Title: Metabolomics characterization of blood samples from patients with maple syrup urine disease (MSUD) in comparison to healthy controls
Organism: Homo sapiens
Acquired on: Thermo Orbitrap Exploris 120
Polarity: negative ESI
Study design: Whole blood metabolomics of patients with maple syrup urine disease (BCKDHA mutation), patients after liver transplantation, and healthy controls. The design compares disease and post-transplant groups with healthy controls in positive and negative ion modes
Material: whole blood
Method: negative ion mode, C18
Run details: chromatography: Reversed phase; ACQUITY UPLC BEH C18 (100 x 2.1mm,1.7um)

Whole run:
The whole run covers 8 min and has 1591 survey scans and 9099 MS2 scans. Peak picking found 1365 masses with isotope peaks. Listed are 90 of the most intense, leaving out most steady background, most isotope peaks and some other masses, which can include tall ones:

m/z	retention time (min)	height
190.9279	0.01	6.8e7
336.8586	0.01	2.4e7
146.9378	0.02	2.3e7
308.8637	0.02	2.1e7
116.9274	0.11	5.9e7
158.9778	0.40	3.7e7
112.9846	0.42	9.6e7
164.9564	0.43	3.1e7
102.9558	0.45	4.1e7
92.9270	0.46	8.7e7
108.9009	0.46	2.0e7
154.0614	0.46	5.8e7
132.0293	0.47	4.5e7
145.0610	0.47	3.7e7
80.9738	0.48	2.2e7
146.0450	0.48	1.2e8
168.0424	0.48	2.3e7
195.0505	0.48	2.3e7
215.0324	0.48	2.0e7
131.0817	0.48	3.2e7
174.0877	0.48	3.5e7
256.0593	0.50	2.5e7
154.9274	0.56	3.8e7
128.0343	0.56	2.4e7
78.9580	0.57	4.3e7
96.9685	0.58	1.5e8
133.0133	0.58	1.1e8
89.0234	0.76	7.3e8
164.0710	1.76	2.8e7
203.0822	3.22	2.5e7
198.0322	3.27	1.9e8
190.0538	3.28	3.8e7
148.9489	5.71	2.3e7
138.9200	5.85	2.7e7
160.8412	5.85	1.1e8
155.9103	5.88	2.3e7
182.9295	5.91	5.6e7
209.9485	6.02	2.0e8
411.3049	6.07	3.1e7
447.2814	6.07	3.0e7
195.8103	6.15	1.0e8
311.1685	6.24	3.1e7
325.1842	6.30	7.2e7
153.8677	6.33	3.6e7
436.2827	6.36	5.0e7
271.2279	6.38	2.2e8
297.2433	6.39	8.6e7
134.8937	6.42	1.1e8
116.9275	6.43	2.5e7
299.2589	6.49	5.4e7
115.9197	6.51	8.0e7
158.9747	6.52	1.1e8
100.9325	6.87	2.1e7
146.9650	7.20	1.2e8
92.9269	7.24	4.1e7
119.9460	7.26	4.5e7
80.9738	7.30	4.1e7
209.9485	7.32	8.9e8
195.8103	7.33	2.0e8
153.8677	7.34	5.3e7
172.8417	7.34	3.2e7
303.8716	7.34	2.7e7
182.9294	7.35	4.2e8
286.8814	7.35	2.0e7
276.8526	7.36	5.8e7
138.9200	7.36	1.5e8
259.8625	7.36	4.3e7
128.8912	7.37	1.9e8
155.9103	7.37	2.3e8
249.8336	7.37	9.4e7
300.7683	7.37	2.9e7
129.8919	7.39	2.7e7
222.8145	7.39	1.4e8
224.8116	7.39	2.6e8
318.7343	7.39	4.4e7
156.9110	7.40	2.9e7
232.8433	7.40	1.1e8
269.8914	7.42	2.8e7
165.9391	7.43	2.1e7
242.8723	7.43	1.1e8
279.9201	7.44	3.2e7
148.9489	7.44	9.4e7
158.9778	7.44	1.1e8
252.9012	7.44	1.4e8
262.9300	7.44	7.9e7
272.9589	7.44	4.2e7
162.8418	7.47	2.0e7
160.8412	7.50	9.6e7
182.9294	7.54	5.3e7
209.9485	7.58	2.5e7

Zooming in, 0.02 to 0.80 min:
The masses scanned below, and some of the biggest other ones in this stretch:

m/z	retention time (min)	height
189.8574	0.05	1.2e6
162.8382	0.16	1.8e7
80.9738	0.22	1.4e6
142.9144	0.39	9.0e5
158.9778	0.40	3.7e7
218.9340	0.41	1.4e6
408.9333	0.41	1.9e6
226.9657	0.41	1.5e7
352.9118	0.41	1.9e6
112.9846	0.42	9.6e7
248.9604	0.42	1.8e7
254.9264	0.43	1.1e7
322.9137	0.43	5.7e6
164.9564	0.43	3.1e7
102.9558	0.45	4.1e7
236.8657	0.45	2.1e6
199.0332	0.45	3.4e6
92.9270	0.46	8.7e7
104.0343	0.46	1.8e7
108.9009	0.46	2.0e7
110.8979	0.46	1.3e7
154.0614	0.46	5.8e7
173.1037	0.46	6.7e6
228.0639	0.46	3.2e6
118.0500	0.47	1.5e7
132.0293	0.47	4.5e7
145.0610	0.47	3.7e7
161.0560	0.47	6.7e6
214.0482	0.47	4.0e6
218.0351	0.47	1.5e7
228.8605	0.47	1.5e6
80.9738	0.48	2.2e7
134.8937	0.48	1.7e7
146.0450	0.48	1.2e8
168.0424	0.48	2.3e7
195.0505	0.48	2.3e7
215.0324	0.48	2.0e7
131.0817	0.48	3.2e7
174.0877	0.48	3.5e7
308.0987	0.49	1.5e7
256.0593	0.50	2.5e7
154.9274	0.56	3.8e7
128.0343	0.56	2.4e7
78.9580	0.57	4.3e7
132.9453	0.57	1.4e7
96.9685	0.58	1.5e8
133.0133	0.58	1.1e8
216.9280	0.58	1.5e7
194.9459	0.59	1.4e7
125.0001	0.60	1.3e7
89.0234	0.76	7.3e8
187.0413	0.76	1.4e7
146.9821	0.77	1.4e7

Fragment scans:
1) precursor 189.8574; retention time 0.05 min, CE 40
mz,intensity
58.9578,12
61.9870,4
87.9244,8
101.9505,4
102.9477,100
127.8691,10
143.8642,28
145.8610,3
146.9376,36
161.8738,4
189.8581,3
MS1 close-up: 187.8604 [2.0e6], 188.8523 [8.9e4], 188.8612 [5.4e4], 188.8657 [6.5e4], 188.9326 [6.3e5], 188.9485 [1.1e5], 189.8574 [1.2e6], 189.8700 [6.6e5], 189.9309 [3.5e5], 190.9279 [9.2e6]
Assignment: Likely inorganic or metal-containing ion. (p = 0.80)

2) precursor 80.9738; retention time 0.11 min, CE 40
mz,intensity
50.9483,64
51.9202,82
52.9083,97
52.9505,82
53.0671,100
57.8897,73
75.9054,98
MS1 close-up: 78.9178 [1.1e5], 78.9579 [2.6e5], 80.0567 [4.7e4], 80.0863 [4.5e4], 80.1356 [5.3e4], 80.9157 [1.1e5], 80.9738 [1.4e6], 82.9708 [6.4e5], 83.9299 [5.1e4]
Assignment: Likely inorganic or metal-containing ion. (p = 0.65)

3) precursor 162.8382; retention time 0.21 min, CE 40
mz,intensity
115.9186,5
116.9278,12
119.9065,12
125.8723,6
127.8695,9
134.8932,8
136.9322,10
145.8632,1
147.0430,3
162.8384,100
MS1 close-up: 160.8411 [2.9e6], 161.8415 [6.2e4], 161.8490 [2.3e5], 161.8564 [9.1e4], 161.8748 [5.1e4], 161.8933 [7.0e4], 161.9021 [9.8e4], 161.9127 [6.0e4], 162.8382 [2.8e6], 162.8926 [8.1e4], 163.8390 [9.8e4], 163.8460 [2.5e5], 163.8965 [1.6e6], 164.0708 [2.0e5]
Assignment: Likely inorganic or metal-containing ion. (p = 0.80)

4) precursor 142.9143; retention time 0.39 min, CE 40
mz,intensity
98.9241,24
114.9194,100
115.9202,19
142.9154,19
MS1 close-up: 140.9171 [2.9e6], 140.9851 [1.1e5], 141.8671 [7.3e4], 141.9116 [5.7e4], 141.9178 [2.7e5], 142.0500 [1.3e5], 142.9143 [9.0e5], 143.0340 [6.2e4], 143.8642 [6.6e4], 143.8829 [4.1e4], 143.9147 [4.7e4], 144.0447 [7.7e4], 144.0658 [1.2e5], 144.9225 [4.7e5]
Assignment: Likely inorganic or metal-containing ion. (p = 0.80)

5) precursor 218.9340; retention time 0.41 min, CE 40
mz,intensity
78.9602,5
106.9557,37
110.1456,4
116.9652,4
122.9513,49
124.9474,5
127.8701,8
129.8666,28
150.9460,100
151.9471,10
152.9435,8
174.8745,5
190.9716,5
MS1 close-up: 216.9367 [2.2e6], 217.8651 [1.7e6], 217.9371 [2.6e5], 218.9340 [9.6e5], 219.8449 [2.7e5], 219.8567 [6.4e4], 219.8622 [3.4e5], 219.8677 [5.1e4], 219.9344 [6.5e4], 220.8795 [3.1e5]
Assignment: Likely inorganic or metal-containing ion. (p = 0.80)

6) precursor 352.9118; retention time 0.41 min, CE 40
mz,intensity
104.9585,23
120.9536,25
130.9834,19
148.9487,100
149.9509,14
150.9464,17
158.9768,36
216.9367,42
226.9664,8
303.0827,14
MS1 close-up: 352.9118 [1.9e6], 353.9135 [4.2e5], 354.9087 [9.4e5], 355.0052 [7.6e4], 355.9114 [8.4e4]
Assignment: Likely inorganic or metal-containing ion. (p = 0.80)

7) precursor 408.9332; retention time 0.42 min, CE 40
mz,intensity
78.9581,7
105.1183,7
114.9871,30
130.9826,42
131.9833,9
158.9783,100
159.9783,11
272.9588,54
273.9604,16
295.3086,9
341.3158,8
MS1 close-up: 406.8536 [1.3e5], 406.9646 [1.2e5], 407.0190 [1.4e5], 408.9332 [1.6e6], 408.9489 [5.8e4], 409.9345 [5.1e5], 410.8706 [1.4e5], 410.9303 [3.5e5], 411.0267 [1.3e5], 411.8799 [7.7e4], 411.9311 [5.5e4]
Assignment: Likely inorganic or metal-containing ion. (p = 0.80)

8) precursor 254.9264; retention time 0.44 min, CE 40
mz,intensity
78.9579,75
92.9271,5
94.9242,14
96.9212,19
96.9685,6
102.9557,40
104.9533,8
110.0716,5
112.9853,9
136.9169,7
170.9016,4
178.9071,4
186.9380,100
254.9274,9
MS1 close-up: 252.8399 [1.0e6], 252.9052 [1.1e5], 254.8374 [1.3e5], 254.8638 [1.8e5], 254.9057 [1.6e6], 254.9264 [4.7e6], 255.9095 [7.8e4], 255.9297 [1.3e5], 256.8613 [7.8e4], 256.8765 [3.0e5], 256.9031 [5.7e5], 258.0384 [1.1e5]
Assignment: Likely inorganic or metal-containing ion. (p = 0.80)

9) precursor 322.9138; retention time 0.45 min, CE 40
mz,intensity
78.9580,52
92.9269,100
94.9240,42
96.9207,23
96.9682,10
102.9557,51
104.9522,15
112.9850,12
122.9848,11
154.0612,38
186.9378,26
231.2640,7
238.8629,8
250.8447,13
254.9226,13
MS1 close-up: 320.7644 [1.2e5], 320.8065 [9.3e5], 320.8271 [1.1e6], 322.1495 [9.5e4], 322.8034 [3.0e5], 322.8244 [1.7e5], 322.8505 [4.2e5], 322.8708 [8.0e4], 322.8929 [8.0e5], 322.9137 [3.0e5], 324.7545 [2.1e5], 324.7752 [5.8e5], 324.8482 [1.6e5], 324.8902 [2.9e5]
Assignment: Likely inorganic or metal-containing ion. (p = 0.80) The spectrum may be mixed.

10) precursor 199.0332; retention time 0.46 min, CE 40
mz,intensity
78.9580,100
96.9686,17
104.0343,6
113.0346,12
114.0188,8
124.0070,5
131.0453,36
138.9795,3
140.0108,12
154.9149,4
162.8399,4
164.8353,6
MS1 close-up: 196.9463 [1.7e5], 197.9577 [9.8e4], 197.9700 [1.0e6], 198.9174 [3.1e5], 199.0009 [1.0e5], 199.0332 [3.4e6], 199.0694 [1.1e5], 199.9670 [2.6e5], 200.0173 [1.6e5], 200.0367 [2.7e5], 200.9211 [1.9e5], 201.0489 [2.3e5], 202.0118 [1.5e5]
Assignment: Not annotated.

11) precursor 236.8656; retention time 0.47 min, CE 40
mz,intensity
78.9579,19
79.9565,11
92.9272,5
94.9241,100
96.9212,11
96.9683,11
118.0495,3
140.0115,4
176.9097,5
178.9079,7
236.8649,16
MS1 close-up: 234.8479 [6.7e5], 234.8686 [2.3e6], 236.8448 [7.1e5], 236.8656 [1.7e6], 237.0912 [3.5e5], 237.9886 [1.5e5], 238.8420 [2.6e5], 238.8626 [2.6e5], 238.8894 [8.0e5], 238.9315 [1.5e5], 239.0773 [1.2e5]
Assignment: Likely inorganic or metal-containing ion. (p = 0.80)

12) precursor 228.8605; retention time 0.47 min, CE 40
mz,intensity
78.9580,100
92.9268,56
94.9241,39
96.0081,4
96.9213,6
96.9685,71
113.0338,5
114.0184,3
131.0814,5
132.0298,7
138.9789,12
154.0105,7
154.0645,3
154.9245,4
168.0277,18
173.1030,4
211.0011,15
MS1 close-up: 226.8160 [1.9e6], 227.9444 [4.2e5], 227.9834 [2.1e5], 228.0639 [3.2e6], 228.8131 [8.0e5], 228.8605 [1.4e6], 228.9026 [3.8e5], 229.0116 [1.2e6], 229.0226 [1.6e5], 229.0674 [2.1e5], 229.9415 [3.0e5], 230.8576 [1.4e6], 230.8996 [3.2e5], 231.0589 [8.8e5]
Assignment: Likely inorganic or metal-containing ion. (p = 0.65) The spectrum may be mixed.

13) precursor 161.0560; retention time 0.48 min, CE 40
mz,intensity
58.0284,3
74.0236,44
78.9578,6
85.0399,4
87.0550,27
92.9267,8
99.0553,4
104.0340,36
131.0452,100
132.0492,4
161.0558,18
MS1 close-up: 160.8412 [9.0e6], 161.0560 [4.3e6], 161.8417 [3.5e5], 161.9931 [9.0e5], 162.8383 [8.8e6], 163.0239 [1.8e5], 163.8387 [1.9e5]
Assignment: Ion formula C5H9N2O4-; adduct and structure open. (p = 0.95). Likely class: Carboxylic acids and derivatives.
Peak assignments:
m/z 74.0236 C2H4NO2- (C3H5NO2 lost)
m/z 87.0550 C3H7N2O- (C2H2O3 lost)
m/z 104.0340 C3H6NO3- (C2H3NO lost)
m/z 131.0452 C4H7N2O3- (CH2O lost)
m/z 161.0558 precursor

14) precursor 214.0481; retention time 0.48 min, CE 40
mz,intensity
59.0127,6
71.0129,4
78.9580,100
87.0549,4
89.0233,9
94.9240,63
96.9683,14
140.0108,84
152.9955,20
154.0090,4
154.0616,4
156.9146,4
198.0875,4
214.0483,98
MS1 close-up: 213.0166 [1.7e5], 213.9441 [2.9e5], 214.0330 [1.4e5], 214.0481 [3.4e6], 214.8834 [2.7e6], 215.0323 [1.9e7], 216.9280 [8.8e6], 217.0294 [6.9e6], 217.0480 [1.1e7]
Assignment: Ion formula C5H13NO6P-; adduct and structure open. (p = 1.00). Likely class: Glycerophospholipids.
Peak assignments:
m/z 59.0127 C2H3O2- (C3H10NO4P lost)
m/z 71.0129 C3H3O2-
m/z 78.9580 O3P- (C5H13NO3 lost)
m/z 89.0233 C3H5O3- (C2H8NO3P lost)
m/z 96.9683 H2O4P- (C5H11NO2 lost)
m/z 140.0108 C2H7NO4P- (C3H6O2 lost)
m/z 152.9955 C3H6O5P- (C2H7NO lost)
m/z 214.0483 precursor

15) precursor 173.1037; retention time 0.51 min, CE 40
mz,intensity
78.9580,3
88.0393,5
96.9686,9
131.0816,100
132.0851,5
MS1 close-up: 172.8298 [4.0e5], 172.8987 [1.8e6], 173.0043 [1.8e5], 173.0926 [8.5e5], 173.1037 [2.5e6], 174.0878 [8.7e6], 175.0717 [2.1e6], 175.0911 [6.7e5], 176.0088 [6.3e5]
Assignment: Likely formula C6H14N4O2 ([M-H]-, ion C6H13N4O2-). (p = 0.96). Likely class: Carboxylic acids and derivatives.
Peak assignments:
m/z 88.0393 C3H6NO2- (C3H7N3 lost)
m/z 131.0816 C5H11N2O2- (CH2N2 lost)
Possible structures for C6H14N4O2 [M-H]- (probability):
Arginine, NC(N)=NCCCC(N)C(=O)O 43%
3-amino-5-(diaminomethylideneamino)pentanoic acid, N=C(N)NCCC(N)CC(=O)O 4%
2-amino-4-[carbamimidoyl(methyl)amino]butanoic acid, CN(CCC(N)C(=O)O)C(=N)N 3%
something else 50%

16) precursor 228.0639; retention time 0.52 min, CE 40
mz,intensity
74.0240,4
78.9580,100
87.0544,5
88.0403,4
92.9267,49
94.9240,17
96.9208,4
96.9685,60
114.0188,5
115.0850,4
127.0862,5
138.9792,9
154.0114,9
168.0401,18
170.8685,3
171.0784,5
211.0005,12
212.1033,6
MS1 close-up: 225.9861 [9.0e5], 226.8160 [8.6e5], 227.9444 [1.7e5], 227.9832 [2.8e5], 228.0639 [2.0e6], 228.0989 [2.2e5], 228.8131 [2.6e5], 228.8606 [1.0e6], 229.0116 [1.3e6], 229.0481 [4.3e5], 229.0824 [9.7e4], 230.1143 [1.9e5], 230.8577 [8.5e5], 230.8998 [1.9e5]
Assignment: Ion formula C6H15NO6P-; adduct and structure open. (p = 1.00). Likely class: Organic phosphoric acids and derivatives.
Peak assignments:
m/z 74.0240 C2H4NO2- (C4H11O4P lost)
m/z 78.9580 O3P- (C6H15NO3 lost)
m/z 96.9685 H2O4P- (C6H13NO2 lost)
m/z 114.0188 C4H4NO3-
m/z 138.9792 C2H4O5P- (C4H11NO lost)

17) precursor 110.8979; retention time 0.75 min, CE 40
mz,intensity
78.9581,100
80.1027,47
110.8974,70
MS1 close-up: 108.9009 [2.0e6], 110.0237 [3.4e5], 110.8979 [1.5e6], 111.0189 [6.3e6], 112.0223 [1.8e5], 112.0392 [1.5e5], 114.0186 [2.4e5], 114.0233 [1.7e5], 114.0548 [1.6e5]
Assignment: Likely inorganic or metal-containing ion. A better scan would help confirm this. (p = 0.77) The spectrum may be mixed.

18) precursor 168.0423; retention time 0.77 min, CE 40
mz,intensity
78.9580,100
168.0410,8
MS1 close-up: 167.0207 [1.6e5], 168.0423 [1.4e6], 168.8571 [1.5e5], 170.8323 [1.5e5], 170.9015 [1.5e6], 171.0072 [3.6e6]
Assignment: This mass peaks at the same time as that of scan 16, and together they fit one molecule, C4H12NO4P, as [M+CH3COO]- there and [M-H]- here. That would make the ion C4H11NO4P-.
Peak assignments:
m/z 78.9580 O3P- (C4H11NO lost)
m/z 168.0410 precursor
Possible structures for C4H12NO4P [M-H]- (probability):
Demanyl phosphate, CN(C)CCOP(=O)(O)O 13%
(2-amino-2-methylpropyl) dihydrogen phosphate, CC(C)(N)COP(=O)(O)O 4%
something else 83%

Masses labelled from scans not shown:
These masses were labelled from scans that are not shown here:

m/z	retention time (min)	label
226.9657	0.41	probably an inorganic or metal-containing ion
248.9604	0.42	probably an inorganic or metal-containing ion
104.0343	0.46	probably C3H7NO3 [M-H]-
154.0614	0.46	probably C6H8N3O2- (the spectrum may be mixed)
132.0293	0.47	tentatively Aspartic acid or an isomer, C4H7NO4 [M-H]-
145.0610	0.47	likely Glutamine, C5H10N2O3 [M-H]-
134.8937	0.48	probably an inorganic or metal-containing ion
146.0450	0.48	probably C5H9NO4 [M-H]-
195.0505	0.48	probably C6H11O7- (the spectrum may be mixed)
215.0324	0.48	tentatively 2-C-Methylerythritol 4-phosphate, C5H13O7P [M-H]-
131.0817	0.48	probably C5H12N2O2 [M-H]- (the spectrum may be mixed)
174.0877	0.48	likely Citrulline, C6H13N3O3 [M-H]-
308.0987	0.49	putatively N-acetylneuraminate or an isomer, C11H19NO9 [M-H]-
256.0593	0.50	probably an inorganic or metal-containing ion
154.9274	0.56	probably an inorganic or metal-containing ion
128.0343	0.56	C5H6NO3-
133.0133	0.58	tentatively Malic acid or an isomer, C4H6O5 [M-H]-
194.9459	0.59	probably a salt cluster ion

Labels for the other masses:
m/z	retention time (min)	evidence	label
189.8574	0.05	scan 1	probably an inorganic or metal-containing ion
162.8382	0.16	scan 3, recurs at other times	probably an inorganic or metal-containing ion (perhaps background, or a peak's tail)
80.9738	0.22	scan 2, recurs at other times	probably an inorganic or metal-containing ion (perhaps background, or a peak's tail)
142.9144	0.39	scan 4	probably an inorganic or metal-containing ion
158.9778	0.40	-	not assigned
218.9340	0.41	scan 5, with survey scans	probably an isotope peak of 216.9367
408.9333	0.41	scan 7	probably an inorganic or metal-containing ion
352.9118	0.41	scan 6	probably an inorganic or metal-containing ion
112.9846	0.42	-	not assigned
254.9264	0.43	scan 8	probably an inorganic or metal-containing ion
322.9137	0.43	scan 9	probably an inorganic or metal-containing ion
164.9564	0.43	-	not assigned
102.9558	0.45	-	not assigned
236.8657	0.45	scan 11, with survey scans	probably an isotope peak of 234.8686
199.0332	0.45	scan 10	not assigned
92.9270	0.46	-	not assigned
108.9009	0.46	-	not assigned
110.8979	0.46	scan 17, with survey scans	probably an isotope peak of 108.9009
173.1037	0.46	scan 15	probably C6H14N4O2 [M-H]-
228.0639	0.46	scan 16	C6H15NO6P-
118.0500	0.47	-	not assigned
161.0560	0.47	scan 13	C5H9N2O4-
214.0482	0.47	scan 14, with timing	probably [M+HCOO]- of the molecule that gives 168.0424 (C4H12NO4P)
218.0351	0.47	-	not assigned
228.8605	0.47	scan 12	probably an inorganic or metal-containing ion
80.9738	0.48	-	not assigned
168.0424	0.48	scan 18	probably C4H12NO4P [M-H]-
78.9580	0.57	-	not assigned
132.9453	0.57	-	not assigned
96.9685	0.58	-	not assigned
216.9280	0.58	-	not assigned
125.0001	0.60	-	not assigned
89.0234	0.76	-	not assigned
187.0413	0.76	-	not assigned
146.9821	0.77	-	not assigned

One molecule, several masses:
- At 0.48 min, 2 masses probably come from one molecule, C4H12NO4P: 168.0424 [M-H]- and 214.0482 [M+HCOO]-.